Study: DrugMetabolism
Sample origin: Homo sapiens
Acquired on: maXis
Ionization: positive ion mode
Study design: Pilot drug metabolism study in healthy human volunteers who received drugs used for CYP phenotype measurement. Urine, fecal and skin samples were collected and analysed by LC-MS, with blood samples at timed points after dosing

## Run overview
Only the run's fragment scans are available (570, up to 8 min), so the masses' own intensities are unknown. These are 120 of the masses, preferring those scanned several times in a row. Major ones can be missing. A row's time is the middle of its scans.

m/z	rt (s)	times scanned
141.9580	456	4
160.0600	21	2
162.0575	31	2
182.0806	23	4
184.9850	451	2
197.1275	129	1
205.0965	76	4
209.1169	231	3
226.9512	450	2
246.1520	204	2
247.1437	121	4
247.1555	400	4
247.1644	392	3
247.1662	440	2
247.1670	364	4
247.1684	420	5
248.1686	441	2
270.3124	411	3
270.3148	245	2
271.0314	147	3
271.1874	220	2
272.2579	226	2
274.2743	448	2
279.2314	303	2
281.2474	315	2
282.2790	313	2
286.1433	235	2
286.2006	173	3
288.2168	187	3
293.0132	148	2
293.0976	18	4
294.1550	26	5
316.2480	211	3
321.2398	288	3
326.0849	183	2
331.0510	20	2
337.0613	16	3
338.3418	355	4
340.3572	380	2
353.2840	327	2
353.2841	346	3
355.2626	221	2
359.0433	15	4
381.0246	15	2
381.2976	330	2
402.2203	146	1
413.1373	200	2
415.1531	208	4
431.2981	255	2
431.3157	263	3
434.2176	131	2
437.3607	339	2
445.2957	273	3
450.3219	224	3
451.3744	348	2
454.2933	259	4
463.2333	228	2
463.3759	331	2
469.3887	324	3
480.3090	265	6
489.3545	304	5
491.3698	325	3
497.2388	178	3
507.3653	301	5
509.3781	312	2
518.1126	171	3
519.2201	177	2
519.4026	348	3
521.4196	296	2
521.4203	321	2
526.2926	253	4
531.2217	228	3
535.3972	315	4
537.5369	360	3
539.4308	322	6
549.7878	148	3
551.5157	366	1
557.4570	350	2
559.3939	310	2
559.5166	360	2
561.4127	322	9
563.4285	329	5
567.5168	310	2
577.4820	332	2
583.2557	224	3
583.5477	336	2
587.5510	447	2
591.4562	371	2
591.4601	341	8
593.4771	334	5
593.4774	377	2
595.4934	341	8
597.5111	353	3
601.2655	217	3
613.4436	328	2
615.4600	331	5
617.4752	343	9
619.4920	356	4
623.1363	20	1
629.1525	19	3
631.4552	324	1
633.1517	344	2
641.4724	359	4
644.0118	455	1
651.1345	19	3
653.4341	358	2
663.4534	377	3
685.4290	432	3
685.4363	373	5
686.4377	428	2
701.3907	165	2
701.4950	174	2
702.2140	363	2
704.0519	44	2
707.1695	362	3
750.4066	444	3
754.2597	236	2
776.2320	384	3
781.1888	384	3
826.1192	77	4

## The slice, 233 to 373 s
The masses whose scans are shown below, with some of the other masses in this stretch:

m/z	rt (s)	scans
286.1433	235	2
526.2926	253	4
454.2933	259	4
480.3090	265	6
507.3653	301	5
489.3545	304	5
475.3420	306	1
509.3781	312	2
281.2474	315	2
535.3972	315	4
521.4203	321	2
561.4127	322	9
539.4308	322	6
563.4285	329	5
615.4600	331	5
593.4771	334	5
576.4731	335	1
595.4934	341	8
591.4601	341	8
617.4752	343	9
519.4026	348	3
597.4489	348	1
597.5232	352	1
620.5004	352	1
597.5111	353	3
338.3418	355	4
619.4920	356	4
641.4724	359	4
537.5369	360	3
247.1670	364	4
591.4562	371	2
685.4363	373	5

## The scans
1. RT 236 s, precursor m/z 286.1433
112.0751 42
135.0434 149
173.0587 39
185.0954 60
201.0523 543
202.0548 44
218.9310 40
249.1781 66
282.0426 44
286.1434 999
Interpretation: The ion is C17H20NO3+. Class: Benzodioxoles.
Fragment ions:
112.0751: C6H10NO+
135.0434: C8H7O2+
173.0587: C11H9O2+
185.0954: C13H13O+
201.0523: C12H9O3+ (C5H11N lost)
286.1434: C17H20NO3+ precursor

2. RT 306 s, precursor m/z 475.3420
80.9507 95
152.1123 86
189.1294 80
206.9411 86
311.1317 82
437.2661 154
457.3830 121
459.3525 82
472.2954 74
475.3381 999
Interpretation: Ion formula probably C27H48NaO5+. This ion alone may not settle the call.

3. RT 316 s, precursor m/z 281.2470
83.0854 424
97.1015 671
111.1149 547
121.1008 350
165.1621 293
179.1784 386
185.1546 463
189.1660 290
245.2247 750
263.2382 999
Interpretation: The ion is C18H33O2+.
Fragment ions:
83.0854: C6H11+
97.1015: C7H13+
111.1149: C8H15+
121.1008: C9H13+
165.1621: C12H21+
179.1784: C13H23+
185.1546: C11H21O2+ (C7H12 lost)
245.2247: C18H29+ (2 H2O lost)
263.2382: C18H31O+ (H2O lost)

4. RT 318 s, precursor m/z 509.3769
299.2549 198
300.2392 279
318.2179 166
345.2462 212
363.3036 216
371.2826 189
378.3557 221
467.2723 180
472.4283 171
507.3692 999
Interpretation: No confident formula. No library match.

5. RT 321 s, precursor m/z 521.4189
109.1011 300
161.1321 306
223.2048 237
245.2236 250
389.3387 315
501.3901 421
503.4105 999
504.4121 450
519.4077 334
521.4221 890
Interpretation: Ion formula probably C32H57O5+.
Fragment ions:
109.1011: C8H13+
161.1321: C12H17+
223.2048: C15H27O+
245.2236: C18H29+
389.3387: C26H45O2+
503.4105: C32H55O4+ (H2O lost)
521.4221: C32H57O5+ precursor

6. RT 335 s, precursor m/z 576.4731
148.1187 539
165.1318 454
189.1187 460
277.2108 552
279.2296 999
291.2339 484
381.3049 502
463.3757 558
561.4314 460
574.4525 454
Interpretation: No confident formula. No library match.

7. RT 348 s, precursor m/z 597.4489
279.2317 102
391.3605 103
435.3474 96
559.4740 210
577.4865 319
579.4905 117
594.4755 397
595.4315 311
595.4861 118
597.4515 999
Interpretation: No confident formula. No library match.

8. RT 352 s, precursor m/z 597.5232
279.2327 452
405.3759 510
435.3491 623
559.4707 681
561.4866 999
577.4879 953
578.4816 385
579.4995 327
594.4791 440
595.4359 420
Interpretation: No confident formula. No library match.

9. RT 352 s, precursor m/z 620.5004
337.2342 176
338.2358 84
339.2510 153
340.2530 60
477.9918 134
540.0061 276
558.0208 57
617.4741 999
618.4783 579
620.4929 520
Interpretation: Formula candidates: C34H71NO6P+ 0.29. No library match.

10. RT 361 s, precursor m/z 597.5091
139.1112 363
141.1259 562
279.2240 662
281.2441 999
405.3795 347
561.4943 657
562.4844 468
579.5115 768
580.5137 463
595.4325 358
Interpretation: Ion formula probably C36H69O6+. This scan alone may not settle the call. Some main peaks are unassigned, so the spectrum may be mixed.

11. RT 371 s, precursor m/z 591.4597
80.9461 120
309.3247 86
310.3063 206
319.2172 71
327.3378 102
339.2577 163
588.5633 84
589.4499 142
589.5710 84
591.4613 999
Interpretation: Ion formula probably C36H63O6+. This scan alone may not settle the call.

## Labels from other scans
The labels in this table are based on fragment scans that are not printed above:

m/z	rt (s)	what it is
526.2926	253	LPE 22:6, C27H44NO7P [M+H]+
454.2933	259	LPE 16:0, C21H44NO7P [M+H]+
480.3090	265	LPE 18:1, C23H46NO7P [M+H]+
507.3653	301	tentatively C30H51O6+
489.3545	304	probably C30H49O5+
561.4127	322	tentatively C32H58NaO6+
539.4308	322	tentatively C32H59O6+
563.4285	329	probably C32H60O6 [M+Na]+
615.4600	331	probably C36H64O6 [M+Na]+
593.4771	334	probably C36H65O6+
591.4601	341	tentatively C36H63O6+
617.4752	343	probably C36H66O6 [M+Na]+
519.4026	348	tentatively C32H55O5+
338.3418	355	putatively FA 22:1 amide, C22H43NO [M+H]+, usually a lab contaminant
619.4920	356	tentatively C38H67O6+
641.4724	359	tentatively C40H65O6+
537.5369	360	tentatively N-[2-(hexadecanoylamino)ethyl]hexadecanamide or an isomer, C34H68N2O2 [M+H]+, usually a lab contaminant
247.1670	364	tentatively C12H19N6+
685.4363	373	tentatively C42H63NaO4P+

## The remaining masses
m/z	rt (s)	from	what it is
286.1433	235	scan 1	C17H20NO3+
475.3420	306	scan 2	tentatively C27H48NaO5+
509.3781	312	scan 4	no label
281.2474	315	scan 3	C18H33O2+
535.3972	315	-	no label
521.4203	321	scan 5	tentatively C32H57O5+
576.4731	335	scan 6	no label
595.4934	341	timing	probably [M+H]+ of the molecule that gives 617.4752 (C36H66O6)
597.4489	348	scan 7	no label
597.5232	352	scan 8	no label
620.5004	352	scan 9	no label
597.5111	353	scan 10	tentatively C36H69O6+ (the spectrum may be mixed)
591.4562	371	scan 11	tentatively C36H63O6+

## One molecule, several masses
- At 343 s, 2 masses probably come from one molecule, C36H66O6: 617.4752 [M+Na]+ and 595.4934 [M+H]+.